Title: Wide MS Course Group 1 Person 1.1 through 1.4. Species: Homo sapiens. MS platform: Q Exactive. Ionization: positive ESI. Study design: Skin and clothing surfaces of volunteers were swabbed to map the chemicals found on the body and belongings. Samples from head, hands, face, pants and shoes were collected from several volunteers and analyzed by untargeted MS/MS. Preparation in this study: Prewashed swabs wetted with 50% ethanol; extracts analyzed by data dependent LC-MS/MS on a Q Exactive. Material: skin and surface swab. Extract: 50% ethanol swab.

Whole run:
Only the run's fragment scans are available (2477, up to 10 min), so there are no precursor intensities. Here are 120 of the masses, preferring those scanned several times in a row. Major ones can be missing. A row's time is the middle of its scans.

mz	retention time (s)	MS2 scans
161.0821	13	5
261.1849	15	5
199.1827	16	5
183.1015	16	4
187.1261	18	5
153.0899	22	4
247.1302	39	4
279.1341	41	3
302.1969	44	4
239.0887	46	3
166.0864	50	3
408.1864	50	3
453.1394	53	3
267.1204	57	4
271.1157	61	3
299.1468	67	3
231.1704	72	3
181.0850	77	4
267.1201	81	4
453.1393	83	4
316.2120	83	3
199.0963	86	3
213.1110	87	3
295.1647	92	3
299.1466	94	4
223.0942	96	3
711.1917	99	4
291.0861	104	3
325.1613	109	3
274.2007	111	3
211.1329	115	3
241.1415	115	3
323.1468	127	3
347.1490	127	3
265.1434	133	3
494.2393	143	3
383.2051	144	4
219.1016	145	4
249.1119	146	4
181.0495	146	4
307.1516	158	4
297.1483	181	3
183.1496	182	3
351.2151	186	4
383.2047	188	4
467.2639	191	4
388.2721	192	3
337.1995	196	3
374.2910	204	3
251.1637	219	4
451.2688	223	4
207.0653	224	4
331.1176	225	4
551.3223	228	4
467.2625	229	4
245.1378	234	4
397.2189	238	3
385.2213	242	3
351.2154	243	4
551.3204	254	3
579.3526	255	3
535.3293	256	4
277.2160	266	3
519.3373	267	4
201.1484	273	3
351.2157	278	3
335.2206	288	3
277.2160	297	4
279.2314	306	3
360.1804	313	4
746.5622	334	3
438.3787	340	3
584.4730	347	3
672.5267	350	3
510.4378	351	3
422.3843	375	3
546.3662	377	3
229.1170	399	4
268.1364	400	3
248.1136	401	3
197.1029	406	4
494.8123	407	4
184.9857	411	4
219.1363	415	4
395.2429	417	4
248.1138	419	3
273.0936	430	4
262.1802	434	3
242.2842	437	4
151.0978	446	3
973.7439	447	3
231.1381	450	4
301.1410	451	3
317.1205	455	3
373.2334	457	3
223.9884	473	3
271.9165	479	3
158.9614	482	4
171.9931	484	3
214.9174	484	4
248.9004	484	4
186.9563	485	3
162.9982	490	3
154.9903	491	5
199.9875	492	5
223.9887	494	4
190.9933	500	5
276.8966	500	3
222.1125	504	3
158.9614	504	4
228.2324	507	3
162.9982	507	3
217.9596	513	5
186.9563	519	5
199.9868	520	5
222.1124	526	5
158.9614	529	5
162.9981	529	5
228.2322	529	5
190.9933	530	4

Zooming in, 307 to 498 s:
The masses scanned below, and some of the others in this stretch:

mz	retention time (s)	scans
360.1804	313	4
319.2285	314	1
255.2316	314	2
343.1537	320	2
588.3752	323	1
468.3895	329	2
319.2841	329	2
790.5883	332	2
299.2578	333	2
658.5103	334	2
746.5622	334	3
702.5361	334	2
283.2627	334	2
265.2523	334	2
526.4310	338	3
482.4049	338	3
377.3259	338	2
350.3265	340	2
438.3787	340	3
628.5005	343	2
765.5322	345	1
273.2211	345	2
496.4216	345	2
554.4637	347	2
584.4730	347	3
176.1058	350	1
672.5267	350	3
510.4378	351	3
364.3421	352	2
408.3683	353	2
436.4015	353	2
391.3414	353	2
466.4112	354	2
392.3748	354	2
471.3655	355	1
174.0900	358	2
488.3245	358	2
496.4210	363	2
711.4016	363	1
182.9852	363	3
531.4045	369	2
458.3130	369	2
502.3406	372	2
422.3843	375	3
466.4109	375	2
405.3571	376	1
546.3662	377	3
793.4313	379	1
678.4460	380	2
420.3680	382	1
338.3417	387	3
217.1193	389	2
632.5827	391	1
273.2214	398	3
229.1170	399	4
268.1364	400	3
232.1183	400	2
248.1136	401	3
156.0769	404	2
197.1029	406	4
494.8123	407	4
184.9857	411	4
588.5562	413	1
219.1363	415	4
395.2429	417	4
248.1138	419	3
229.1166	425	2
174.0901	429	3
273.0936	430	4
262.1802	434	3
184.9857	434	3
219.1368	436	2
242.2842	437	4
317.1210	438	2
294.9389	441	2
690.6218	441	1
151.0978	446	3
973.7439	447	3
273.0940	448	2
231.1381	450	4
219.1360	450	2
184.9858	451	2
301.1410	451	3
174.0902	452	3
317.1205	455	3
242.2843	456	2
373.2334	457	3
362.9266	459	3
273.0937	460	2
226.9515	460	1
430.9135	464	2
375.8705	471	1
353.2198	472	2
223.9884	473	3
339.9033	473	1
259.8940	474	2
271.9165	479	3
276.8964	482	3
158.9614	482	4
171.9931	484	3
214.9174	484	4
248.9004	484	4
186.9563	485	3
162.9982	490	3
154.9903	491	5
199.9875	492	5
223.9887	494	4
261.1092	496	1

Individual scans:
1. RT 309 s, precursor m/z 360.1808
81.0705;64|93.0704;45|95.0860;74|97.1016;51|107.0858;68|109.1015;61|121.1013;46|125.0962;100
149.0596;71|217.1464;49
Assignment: Ion formula probably C20H26NO5+. (p = 0.77).
Fragment ions: 81.0705 C6H9+; 93.0704 C7H9+; 95.0860 C7H11+; 97.1016 C7H13+; 107.0858 C8H11+; 109.1015 C8H13+; 121.1013 C9H13+; 149.0596 C9H9O2+; 217.1464 C14H19NO+•

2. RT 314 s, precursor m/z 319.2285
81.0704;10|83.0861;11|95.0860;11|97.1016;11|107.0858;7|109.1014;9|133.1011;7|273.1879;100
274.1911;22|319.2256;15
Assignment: Ion formula probably C20H31O3+. This scan alone may not settle the call. Some main peaks are unassigned, so the spectrum may be mixed.

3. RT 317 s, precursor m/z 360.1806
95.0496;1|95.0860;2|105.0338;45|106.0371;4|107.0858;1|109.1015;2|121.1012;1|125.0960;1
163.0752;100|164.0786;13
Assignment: Tentatively Di(propylene glycol) dibenzoate, CC(COCC(C)OC(=O)c1ccccc1)OC(=O)c1ccccc1 (C20H22O5, [M+NH4]+). (p = 0.63).
Fragment ions: 105.0338 C7H5O+; 163.0752 C10H11O2+ (loss of C10H15NO3)
Possible structures for C20H22O5 [M+NH4]+ (probability): Di(propylene glycol) dibenzoate, CC(COCC(C)OC(=O)c1ccccc1)OC(=O)c1ccccc1: 63%; 2-(2-benzoyloxypropoxy)propyl benzoate, CC(COC(=O)c1ccccc1)OCC(C)OC(=O)c1ccccc1: 14%; 2-(1-benzoyloxypropan-2-yloxy)propyl benzoate, CC(COC(=O)c1ccccc1)OC(C)COC(=O)c1ccccc1: 6%; 3-(3-benzoyloxypropoxy)propyl benzoate, O=C(OCCCOCCCOC(=O)c1ccccc1)c1ccccc1: 4%; not listed: 13%

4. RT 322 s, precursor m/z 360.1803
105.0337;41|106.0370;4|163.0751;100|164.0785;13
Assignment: Tentatively Di(propylene glycol) dibenzoate, CC(COCC(C)OC(=O)c1ccccc1)OC(=O)c1ccccc1 (C20H22O5, [M+NH4]+). (p = 0.63). Likely class: Benzene and substituted derivatives.
Fragment ions: 105.0337 C7H5O+; 163.0751 C10H11O2+ (loss of C10H15NO3)
Possible structures for C20H22O5 [M+NH4]+ (probability): Di(propylene glycol) dibenzoate, CC(COCC(C)OC(=O)c1ccccc1)OC(=O)c1ccccc1: 63%; 2-(2-benzoyloxypropoxy)propyl benzoate, CC(COC(=O)c1ccccc1)OCC(C)OC(=O)c1ccccc1: 14%; 2-(1-benzoyloxypropan-2-yloxy)propyl benzoate, CC(COC(=O)c1ccccc1)OC(C)COC(=O)c1ccccc1: 6%; 3-(3-benzoyloxypropoxy)propyl benzoate, O=C(OCCCOCCCOC(=O)c1ccccc1)c1ccccc1: 4%; not listed: 13%

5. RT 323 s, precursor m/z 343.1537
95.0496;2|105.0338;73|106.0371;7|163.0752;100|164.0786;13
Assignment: Tentatively Di(propylene glycol) dibenzoate, CC(COCC(C)OC(=O)c1ccccc1)OC(=O)c1ccccc1 (C20H22O5, [M+H]+). (p = 0.61).
Fragment ions: 105.0338 C7H5O+; 163.0752 C10H11O2+ (loss of C10H12O3)
Possible structures for C20H22O5 [M+H]+ (probability): Di(propylene glycol) dibenzoate, CC(COCC(C)OC(=O)c1ccccc1)OC(=O)c1ccccc1: 61%; 2-(2-benzoyloxypropoxy)propyl benzoate, CC(COC(=O)c1ccccc1)OCC(C)OC(=O)c1ccccc1: 11%; 3-(3-benzoyloxypropoxy)propyl benzoate, O=C(OCCCOCCCOC(=O)c1ccccc1)c1ccccc1: 10%; 2-(1-benzoyloxypropan-2-yloxy)propyl benzoate, CC(COC(=O)c1ccccc1)OC(C)COC(=O)c1ccccc1: 9%; not listed: 9%

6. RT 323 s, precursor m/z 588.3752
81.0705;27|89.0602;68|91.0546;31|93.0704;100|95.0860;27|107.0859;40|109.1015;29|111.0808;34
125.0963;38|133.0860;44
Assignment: C30H54NO10+; most likely C30H50O10 as [M+NH4]+. No structure assigned. (p = 0.76).
Fragment ions: 81.0705 C6H9+; 89.0602 C4H9O2+; 91.0546 C7H7+; 93.0704 C7H9+; 95.0860 C7H11+; 107.0859 C8H11+; 109.1015 C8H13+; 111.0808 C7H11O+; 133.0860 C6H13O3+

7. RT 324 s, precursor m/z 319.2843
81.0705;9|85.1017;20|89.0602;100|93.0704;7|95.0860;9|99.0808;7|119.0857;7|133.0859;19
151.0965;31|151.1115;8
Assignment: Likely Triethylene Glycol Monododecyl Ether, CCCCCCCCCCCCOCCOCCOCCO or a close isomer (C18H38O4, [M+H]+). (p = 0.73).
Fragment ions: 81.0705 C6H9+; 85.1017 C6H13+; 93.0704 C7H9+; 95.0860 C7H11+; 99.0808 C6H11O+; 119.0857 C9H11+; 151.0965 C6H15O4+ (loss of C12H24); 151.1115 C10H15O+

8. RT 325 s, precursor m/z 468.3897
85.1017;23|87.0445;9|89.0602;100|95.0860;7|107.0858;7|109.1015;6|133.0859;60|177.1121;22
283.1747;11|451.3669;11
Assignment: C24H54NO7+; most likely C24H50O7 as [M+NH4]+. No structure assigned. (p = 0.78).
Fragment ions: 85.1017 C6H13+; 87.0445 C4H7O2+; 95.0860 C7H11+; 107.0858 C8H11+; 109.1015 C8H13+; 283.1747 C12H27O7+ (loss of C12H27N)
Possible structures for C24H50O7 [M+NH4]+ (probability): Hexaethylene glycol monododecyl ether, CCCCCCCCCCCCOCCOCCOCCOCCOCCOCCO: 38%; CCCCCCCCCCC(C)OCCOCCOCCOCCOCCOCCO (in silico): 5%; not listed: 57%

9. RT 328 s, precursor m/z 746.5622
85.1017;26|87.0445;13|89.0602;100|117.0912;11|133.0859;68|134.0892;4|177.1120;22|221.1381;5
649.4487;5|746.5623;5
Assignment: Tentatively CCCCCCCCCCCCCOCCOCCOCCOCCOCCOCCOCCOCCOCCOCCOCCOCCO or a related isomer (C37H76O13, [M+NH4]+). (p = 0.51).
Fragment ions: 85.1017 C6H13+; 87.0445 C4H7O2+; 89.0602 C4H9O2+; 117.0912 C6H13O2+; 133.0859 C6H13O3+; 177.1120 C8H17O4+; 221.1381 C10H21O5+; 746.5623 precursor
Possible structures for C37H76O13 [M+NH4]+ (probability): CCCCCCCCCCCCCOCCOCCOCCOCCOCCOCCOCCOCCOCCOCCOCCOCCO: 37%; CC(C)CCCCCCCCCCOCCOCCOCCOCCOCCOCCOCCOCCOCCOCCOCCOCCO: 4%; not listed: 59%

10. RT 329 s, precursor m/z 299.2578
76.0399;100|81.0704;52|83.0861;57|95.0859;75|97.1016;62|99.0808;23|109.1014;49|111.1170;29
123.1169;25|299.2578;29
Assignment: C18H35O3+; most likely C18H34O3 as [M+H]+. No structure assigned. (p = 0.79).
Fragment ions: 81.0704 C6H9+; 83.0861 C6H11+; 95.0859 C7H11+; 97.1016 C7H13+; 99.0808 C6H11O+; 109.1014 C8H13+ (loss of C10H22O3); 111.1170 C8H15+ (loss of C10H20O3); 123.1169 C9H15+ (loss of C9H20O3); 299.2578 precursor
Possible structures for C18H34O3 [M+H]+ (probability): FA 18:1+1O, CCCCCCCCC1OC1CCCCCCCC(=O)O: 31%; 10-Oxooctadecanoic acid, CCCCCCCCC(=O)CCCCCCCCC(=O)O: 5%; 12-Oxooctadecanoic acid, CCCCCCC(=O)CCCCCCCCCCC(=O)O: 4%; not listed: 60%

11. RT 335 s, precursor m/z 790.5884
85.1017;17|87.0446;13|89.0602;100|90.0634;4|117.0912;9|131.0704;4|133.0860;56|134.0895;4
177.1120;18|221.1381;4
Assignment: C39H84NO14+; most likely C39H80O14 as [M+NH4]+. No structure assigned. (p = 0.84).
Fragment ions: 85.1017 C6H13+; 87.0446 C4H7O2+; 89.0602 C4H9O2+; 117.0912 C6H13O2+; 131.0704 C6H11O3+; 133.0860 C6H13O3+; 177.1120 C8H17O4+
Possible structures for C39H80O14 [M+NH4]+ (probability): CCCCCCCCCCCCCOCCOCCOCCOCCOCCOCCOCCOCCOCCOCCOCCOCCOCCO: 45%; CC(C)CCCCCCCCCCOCCOCCOCCOCCOCCOCCOCCOCCOCCOCCOCCOCCOCCO: 5%; not listed: 50%

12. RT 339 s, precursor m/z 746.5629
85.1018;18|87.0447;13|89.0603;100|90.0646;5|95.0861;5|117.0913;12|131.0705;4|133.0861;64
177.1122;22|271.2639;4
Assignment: Tentatively CCCCCCCCCCCCCOCCOCCOCCOCCOCCOCCOCCOCCOCCOCCOCCOCCO or a related isomer (C37H76O13, [M+NH4]+). (p = 0.50).
Fragment ions: 85.1018 C6H13+; 87.0447 C4H7O2+; 89.0603 C4H9O2+; 95.0861 C7H11+; 117.0913 C6H13O2+; 131.0705 C6H11O3+; 133.0861 C6H13O3+; 177.1122 C8H17O4+; 271.2639 C17H35O2+
Possible structures for C37H76O13 [M+NH4]+ (probability): CCCCCCCCCCCCCOCCOCCOCCOCCOCCOCCOCCOCCOCCOCCOCCOCCO: 37%; CC(C)CCCCCCCCCCOCCOCCOCCOCCOCCOCCOCCOCCOCCOCCOCCOCCO: 4%; not listed: 59%

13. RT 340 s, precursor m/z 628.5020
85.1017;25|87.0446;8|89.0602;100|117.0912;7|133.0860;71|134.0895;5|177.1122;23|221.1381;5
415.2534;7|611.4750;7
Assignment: Tentatively CCCCCCCCCCCCCCOCCOCCOCCOCCOCCOCCOCCOCCOCCO or a related isomer (C32H66O10, [M+NH4]+). (p = 0.61).
Fragment ions: 85.1017 C6H13+; 87.0446 C4H7O2+; 89.0602 C4H9O2+; 117.0912 C6H13O2+; 133.0860 C6H13O3+; 177.1122 C8H17O4+; 221.1381 C10H21O5+; 415.2534 C18H39O10+; 611.4750 C32H67O10+ (loss of NH3)

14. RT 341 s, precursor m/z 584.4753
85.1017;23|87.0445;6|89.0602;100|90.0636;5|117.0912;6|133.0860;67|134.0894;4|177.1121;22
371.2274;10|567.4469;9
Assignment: Tentatively CCCCCCCCCCCCCCOCCOCCOCCOCCOCCOCCOCCOCCO or a related isomer (C30H62O9, [M+NH4]+). (p = 0.64).
Fragment ions: 85.1017 C6H13+; 87.0445 C4H7O2+; 89.0602 C4H9O2+; 117.0912 C6H13O2+; 133.0860 C6H13O3+; 177.1121 C8H17O4+; 371.2274 C16H35O9+; 567.4469 C30H63O9+ (loss of NH3)

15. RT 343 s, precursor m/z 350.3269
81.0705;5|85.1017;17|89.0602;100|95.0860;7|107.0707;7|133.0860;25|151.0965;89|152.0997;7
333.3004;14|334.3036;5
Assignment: Tentatively 2-[2-(2-tridecoxyethoxy)ethoxy]ethanol, CCCCCCCCCCCCCOCCOCCOCCO or a related isomer (C19H40O4, [M+NH4]+). (p = 0.52).
Fragment ions: 81.0705 C6H9+; 85.1017 C6H13+; 95.0860 C7H11+; 107.0707 C4H11O3+; 151.0965 C6H15O4+ (loss of C13H29N); 333.3004 C19H41O4+ (loss of NH3)
Possible structures for C19H40O4 [M+NH4]+ (probability): 2-[2-(2-tridecoxyethoxy)ethoxy]ethanol, CCCCCCCCCCCCCOCCOCCOCCO: 45%; 2-[2-(2-tridecan-2-yloxyethoxy)ethoxy]ethanol, CCCCCCCCCCCC(C)OCCOCCOCCO: 9%; not listed: 46%

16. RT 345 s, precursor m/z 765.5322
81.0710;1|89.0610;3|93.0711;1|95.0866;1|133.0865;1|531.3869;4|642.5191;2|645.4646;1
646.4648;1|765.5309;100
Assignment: Ion formula C38H78NaO13+; adduct and structure open. This ion alone may not settle the call.

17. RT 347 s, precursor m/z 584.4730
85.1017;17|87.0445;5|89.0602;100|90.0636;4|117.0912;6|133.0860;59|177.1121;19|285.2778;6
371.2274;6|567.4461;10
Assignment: Tentatively CCCCCCCCCCCCCCOCCOCCOCCOCCOCCOCCOCCOCCO or a related isomer (C30H62O9, [M+NH4]+). (p = 0.65).
Fragment ions: 85.1017 C6H13+; 87.0445 C4H7O2+; 89.0602 C4H9O2+; 117.0912 C6H13O2+; 133.0860 C6H13O3+; 177.1121 C8H17O4+; 285.2778 C18H37O2+; 371.2274 C16H35O9+; 567.4461 C30H63O9+ (loss of NH3)

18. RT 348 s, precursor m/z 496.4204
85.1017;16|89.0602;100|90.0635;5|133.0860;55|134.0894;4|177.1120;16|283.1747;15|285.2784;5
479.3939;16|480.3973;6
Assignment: Tentatively 3,6,9,12,15,18-Hexaoxadotriacontan-1-ol, CCCCCCCCCCCCCCOCCOCCOCCOCCOCCOCCO or a related isomer (C26H54O7, [M+NH4]+). (p = 0.59).
Fragment ions: 85.1017 C6H13+; 283.1747 C12H27O7+; 479.3939 C26H55O7+ (loss of NH3)

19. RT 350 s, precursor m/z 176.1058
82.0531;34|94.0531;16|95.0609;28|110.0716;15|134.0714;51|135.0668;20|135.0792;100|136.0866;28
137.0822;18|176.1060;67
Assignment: Small ions: 136.0866 C7H10N3+, 134.0714 C7H8N3+.

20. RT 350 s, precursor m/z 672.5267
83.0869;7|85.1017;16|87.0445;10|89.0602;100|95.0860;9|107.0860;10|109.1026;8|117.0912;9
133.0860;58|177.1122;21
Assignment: C34H74NO11+; most likely C34H70O11 as [M+NH4]+. No structure assigned. (p = 0.75).
Fragment ions: 85.1017 C6H13+; 87.0445 C4H7O2+; 89.0602 C4H9O2+; 95.0860 C7H11+; 107.0860 C8H11+; 117.0912 C6H13O2+; 133.0860 C6H13O3+; 177.1122 C8H17O4+
Possible structures for C34H70O11 [M+NH4]+ (probability): CCCCCCCCCCCCCCOCCOCCOCCOCCOCCOCCOCCOCCOCCOCCO: 27%; not listed: 73%

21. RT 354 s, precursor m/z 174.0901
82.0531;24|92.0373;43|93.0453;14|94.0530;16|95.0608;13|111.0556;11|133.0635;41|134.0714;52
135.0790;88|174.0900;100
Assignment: Small ions: 134.0714 C7H8N3+.

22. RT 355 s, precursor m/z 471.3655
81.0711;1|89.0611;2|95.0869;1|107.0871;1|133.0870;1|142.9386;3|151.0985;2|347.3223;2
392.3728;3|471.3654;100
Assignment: Ion formula C25H52NaO6+; adduct and structure open. This ion alone may not settle the call.

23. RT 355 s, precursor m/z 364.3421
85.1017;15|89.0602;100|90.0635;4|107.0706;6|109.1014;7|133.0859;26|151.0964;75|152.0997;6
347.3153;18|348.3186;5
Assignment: Tentatively 2-[2-(2-tetradecoxyethoxy)ethoxy]ethanol, CCCCCCCCCCCCCCOCCOCCOCCO or a related isomer (C20H42O4, [M+NH4]+). (p = 0.61).
Fragment ions: 85.1017 C6H13+; 107.0706 C4H11O3+; 109.1014 C8H13+; 151.0964 C6H15O4+; 347.3153 C20H43O4+ (loss of NH3)

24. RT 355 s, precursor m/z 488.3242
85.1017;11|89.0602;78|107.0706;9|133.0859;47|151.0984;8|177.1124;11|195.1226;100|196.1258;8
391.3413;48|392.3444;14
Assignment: Likely CCCCCCCCCCCCCCOCCOCCOCCOCCOS(=O)(=O)O or a close isomer (C22H46O8S, [M+NH4]+). (p = 0.73). Likely class: Organic sulfuric acids and derivatives.
Fragment ions: 85.1017 C6H13+; 89.0602 C4H9O2+; 107.0706 C4H11O3+; 133.0859 C6H13O3+; 177.1124 C8H17O4+; 195.1226 C8H19O5+; 391.3413 C22H47O5+ (loss of H3NO3S)

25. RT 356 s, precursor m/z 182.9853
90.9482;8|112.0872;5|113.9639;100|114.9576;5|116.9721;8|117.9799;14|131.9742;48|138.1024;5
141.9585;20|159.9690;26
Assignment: Likely inorganic or metal-containing ion. (p = 0.80)

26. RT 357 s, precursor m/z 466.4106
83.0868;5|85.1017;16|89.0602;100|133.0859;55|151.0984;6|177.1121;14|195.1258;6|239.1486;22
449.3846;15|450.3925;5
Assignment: Tentatively CCCCCCCCCCCCCCCOCCOCCOCCOCCOCCO or a related isomer (C25H52O6, [M+NH4]+). (p = 0.54).
Fragment ions: 85.1017 C6H13+; 239.1486 C10H23O6+; 449.3846 C25H53O6+ (loss of NH3)

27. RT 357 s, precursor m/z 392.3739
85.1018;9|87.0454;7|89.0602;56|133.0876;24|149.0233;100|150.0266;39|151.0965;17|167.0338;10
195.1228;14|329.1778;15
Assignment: C22H50NO4+; most likely C22H46O4 as [M+NH4]+. No structure assigned.

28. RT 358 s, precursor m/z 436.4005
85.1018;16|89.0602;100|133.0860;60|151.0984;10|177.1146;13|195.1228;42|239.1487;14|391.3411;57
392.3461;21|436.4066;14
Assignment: C24H54NO5+; most likely C24H50O5 as [M+NH4]+. No structure assigned. (p = 0.82).
Fragment ions: 85.1018 C6H13+; 195.1228 C8H19O5+; 391.3411 C22H47O5+ (loss of C2H7N)
Possible structures for C24H50O5 [M+NH4]+ (probability): 2-[2-[2-(2-hexadecoxyethoxy)ethoxy]ethoxy]ethanol, CCCCCCCCCCCCCCCCOCCOCCOCCOCCO: 50%; not listed: 50%

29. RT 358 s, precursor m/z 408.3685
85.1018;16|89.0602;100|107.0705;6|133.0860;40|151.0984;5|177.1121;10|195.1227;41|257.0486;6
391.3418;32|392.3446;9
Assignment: Tentatively 2-[2-[2-(2-tetradecoxyethoxy)ethoxy]ethoxy]ethanol, CCCCCCCCCCCCCCOCCOCCOCCOCCO or a related isomer (C22H46O5, [M+NH4]+). (p = 0.69). Likely class: Organooxygen compounds.
Fragment ions: 85.1018 C6H13+; 107.0705 C4H11O3+; 195.1227 C8H19O5+; 391.3418 C22H47O5+ (loss of NH3)

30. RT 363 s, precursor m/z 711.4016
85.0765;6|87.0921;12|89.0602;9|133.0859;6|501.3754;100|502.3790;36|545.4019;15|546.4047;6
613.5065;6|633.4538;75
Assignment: Small ions: 89.0602 C4H9O2+, 87.0921 C4H11N2+, 85.0765 C4H9N2+.

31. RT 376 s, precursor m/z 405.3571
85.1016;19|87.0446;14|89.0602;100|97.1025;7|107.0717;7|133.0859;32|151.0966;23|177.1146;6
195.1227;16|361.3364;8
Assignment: Tentatively 2-[2-[2-(2-pentadecoxyethoxy)ethoxy]ethoxy]ethanol, CCCCCCCCCCCCCCCOCCOCCOCCOCCO or a related isomer (C23H48O5, [M+H]+). (p = 0.69).
Fragment ions: 85.1016 C6H13+; 87.0446 C4H7O2+; 151.0966 C6H15O4+; 195.1227 C8H19O5+

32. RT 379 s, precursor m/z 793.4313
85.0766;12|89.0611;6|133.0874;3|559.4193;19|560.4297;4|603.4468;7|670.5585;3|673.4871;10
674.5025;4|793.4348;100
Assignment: Small ions: 85.0766 C4H9N2+.

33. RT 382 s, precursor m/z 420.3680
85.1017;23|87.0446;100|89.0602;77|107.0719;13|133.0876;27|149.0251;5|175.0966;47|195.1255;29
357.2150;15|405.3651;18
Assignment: Ion formula probably C23H50NO5+. This ion alone may not settle the call. (p = 0.55).
Fragment ions: 85.1017 C6H13+; 87.0446 C4H7O2+; 175.0966 C8H15O4+

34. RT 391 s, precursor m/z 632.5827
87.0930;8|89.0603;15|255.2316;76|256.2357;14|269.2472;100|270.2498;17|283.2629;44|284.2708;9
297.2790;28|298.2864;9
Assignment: C37H78NO6+; most likely C37H74O6 as [M+NH4]+. No structure assigned. (p = 0.80).
Fragment ions: 255.2316 C16H31O2+; 269.2472 C17H33O2+; 283.2629 C18H35O2+; 297.2790 C19H37O2+
Possible structures for C37H74O6 [M+NH4]+ (probability): CCCCCCCCCCCCCCCCCCCCCCCCCCCCC(=O)OCCOCCOCCOCCO (in silico): 14%; CCCCCCCCCCCCCCCC(=O)OCCOCCOCCOCCOCCCCCCCCCCCCC: 9%; not listed: 77%

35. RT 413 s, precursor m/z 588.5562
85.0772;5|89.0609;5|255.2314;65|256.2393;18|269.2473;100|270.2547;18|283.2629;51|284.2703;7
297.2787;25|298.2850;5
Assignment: Tentatively the lipid MG 32:0;O (C35H70O5, [M+NH4]+). (p = 0.52).
Fragment ions: 255.2314 C16H31O2+; 269.2473 C17H33O2+; 283.2629 C18H35O2+; 297.2787 C19H37O2+

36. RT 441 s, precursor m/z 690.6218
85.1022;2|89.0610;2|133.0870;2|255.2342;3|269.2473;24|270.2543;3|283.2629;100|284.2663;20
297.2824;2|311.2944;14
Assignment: Candidate ion formulas, none certain: C47H80NO2+, score 0.15.

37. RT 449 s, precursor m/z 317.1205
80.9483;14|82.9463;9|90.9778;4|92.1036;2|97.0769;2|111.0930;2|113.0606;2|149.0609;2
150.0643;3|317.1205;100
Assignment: Small ions: 113.0606 C6H9O2+, 97.0769 C5H9N2+.

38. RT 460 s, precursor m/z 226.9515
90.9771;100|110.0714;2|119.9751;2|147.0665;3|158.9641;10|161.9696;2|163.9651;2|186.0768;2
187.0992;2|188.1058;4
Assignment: Likely salt cluster ion. (p = 0.97)

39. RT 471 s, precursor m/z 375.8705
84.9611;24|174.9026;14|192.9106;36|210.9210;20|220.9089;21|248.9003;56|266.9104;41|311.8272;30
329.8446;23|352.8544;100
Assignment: Likely inorganic or metal-containing ion. (p = 0.80)

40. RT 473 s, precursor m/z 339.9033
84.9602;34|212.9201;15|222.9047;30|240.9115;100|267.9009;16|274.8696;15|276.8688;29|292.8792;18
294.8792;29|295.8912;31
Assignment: Likely inorganic or metal-containing ion. (p = 0.80)

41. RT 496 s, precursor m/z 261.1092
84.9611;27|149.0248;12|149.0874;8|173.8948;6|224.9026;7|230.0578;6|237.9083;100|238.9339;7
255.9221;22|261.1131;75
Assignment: Likely inorganic or metal-containing ion. (p = 0.80)

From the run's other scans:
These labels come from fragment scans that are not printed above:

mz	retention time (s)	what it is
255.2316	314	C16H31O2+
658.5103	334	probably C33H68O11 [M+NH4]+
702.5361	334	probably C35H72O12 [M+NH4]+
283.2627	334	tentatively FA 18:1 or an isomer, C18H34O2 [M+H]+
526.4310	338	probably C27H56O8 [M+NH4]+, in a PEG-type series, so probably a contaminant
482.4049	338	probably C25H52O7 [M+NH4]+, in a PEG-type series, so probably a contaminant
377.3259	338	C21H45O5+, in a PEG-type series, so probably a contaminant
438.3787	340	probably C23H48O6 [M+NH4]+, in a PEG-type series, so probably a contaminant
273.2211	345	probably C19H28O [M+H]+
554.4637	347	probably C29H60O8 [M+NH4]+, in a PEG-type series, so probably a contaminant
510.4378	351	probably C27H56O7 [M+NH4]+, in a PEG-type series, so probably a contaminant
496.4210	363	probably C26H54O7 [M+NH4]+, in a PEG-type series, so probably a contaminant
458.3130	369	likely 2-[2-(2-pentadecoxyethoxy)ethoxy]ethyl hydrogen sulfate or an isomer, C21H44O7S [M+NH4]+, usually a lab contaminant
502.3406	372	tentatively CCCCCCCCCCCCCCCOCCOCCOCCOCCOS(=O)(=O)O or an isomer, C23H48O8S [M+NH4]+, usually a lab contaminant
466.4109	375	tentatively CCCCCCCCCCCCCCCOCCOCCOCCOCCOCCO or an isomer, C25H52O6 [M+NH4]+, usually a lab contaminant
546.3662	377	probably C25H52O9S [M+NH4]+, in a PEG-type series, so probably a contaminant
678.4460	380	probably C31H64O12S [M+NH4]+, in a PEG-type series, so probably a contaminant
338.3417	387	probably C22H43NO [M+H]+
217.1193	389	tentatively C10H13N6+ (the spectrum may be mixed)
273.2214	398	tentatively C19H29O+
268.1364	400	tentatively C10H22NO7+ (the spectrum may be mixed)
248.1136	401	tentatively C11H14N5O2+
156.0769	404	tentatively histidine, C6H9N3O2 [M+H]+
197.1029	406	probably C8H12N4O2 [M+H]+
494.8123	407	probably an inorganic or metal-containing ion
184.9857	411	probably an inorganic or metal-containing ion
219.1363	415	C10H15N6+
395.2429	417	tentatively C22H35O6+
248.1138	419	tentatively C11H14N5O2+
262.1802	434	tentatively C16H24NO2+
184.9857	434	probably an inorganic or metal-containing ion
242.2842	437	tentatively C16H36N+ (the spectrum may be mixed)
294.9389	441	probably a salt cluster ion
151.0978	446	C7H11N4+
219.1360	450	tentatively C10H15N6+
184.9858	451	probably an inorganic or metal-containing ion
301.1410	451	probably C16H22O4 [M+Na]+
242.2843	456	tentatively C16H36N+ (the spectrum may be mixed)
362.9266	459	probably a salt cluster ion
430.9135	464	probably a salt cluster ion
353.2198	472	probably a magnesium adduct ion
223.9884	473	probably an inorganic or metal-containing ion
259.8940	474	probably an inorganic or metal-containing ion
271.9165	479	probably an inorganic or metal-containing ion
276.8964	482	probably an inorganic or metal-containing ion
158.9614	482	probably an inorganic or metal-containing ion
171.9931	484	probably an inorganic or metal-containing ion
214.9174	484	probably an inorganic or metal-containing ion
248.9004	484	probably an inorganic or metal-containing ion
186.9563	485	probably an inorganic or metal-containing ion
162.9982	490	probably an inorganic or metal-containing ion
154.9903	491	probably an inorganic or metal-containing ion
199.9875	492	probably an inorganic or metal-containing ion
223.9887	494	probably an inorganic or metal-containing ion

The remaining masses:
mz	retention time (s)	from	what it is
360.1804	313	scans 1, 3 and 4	tentatively Di(propylene glycol) dibenzoate, C20H22O5 [M+NH4]+, usually a lab contaminant
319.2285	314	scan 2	tentatively C20H31O3+ (the spectrum may be mixed)
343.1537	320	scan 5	tentatively Di(propylene glycol) dibenzoate, C20H22O5 [M+H]+, usually a lab contaminant
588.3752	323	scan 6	probably C30H50O10 [M+NH4]+
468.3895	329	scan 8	probably C24H50O7 [M+NH4]+, in a PEG-type series, so probably a contaminant
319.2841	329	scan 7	likely Triethylene Glycol Monododecyl Ether or an isomer, C18H38O4 [M+H]+, usually a lab contaminant
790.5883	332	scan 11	probably C39H80O14 [M+NH4]+
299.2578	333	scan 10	probably C18H34O3 [M+H]+
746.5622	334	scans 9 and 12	tentatively CCCCCCCCCCCCCOCCOCCOCCOCCOCCOCCOCCOCCOCCOCCOCCOCCO or an isomer, C37H76O13 [M+NH4]+, usually a lab contaminant
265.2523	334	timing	probably [M+H-H2O]+ of the molecule that gives 283.2627 (tentatively FA 18:1 or an isomer)
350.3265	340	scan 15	tentatively 2-[2-(2-tridecoxyethoxy)ethoxy]ethanol or an isomer, C19H40O4 [M+NH4]+, usually a lab contaminant
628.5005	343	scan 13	tentatively CCCCCCCCCCCCCCOCCOCCOCCOCCOCCOCCOCCOCCOCCO or an isomer, C32H66O10 [M+NH4]+, usually a lab contaminant
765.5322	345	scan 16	probably C38H78NaO13+
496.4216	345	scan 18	tentatively 3,6,9,12,15,18-Hexaoxadotriacontan-1-ol or an isomer, C26H54O7 [M+NH4]+, usually a lab contaminant
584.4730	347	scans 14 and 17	tentatively CCCCCCCCCCCCCCOCCOCCOCCOCCOCCOCCOCCOCCO or an isomer, C30H62O9 [M+NH4]+, usually a lab contaminant
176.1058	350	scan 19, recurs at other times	unknown (perhaps background, or a peak's tail)
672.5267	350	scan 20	probably C34H70O11 [M+NH4]+, in a PEG-type series, so probably a contaminant
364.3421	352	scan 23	tentatively 2-[2-(2-tetradecoxyethoxy)ethoxy]ethanol or an isomer, C20H42O4 [M+NH4]+, usually a lab contaminant
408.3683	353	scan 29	tentatively 2-[2-[2-(2-tetradecoxyethoxy)ethoxy]ethoxy]ethanol or an isomer, C22H46O5 [M+NH4]+, usually a lab contaminant
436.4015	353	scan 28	probably C24H50O5 [M+NH4]+, in a PEG-type series, so probably a contaminant
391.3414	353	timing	probably [M+H]+ of the molecule that gives 408.3683 (C22H46O5), usually a lab contaminant
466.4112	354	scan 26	tentatively CCCCCCCCCCCCCCCOCCOCCOCCOCCOCCO or an isomer, C25H52O6 [M+NH4]+, usually a lab contaminant
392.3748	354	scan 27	probably C22H46O4 [M+NH4]+, in a PEG-type series, so probably a contaminant
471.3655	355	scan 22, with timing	probably [M+Na]+ of the molecule that gives 466.4112 (tentatively CCCCCCCCCCCCCCCOCCOCCOCCOCCOCCO or an isomer), usually a lab contaminant
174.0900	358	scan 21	unknown
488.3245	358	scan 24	likely CCCCCCCCCCCCCCOCCOCCOCCOCCOS(=O)(=O)O or an isomer, C22H46O8S [M+NH4]+, usually a lab contaminant
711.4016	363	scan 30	unknown
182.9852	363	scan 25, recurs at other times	probably an inorganic or metal-containing ion (perhaps background, or a peak's tail)
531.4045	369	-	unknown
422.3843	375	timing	probably [M+NH4]+ of the molecule that gives 405.3571 (C23H48O5), usually a lab contaminant
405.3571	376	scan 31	tentatively 2-[2-[2-(2-pentadecoxyethoxy)ethoxy]ethoxy]ethanol or an isomer, C23H48O5 [M+H]+, usually a lab contaminant
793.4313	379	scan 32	unknown
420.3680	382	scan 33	tentatively C23H50NO5+
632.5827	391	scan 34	probably C37H74O6 [M+NH4]+
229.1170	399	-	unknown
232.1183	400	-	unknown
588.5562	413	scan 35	tentatively MG 32:0;O, C35H70O5 [M+NH4]+
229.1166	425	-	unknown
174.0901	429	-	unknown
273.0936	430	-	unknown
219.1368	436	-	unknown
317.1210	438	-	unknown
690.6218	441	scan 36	unknown
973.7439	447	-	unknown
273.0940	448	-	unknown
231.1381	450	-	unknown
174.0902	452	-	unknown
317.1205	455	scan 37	unknown
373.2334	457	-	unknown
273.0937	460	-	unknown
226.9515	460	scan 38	probably a salt cluster ion
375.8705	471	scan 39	probably an inorganic or metal-containing ion
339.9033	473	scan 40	probably an inorganic or metal-containing ion
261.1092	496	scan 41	probably an inorganic or metal-containing ion

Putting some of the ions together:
- At 334 s, 2 masses probably come from one molecule, tentatively FA 18:1 or an isomer (C18H34O2): 283.2627 [M+H]+ and 265.2523 [M+H-H2O]+.
- At 353 s, 2 masses probably come from one molecule, tentatively 2-[2-[2-(2-tetradecoxyethoxy)ethoxy]ethoxy]ethanol or an isomer (C22H46O5), usually a lab contaminant: 408.3683 [M+NH4]+ and 391.3414 [M+H]+.
- At 354 s, 2 masses probably come from one molecule, tentatively CCCCCCCCCCCCCCCOCCOCCOCCOCCOCCO or an isomer (C25H52O6), usually a lab contaminant: 466.4112 [M+NH4]+ and 471.3655 [M+Na]+.
- At 376 s, 2 masses probably come from one molecule, tentatively 2-[2-[2-(2-pentadecoxyethoxy)ethoxy]ethoxy]ethanol or an isomer (C23H48O5), usually a lab contaminant: 405.3571 [M+H]+ and 422.3843 [M+NH4]+.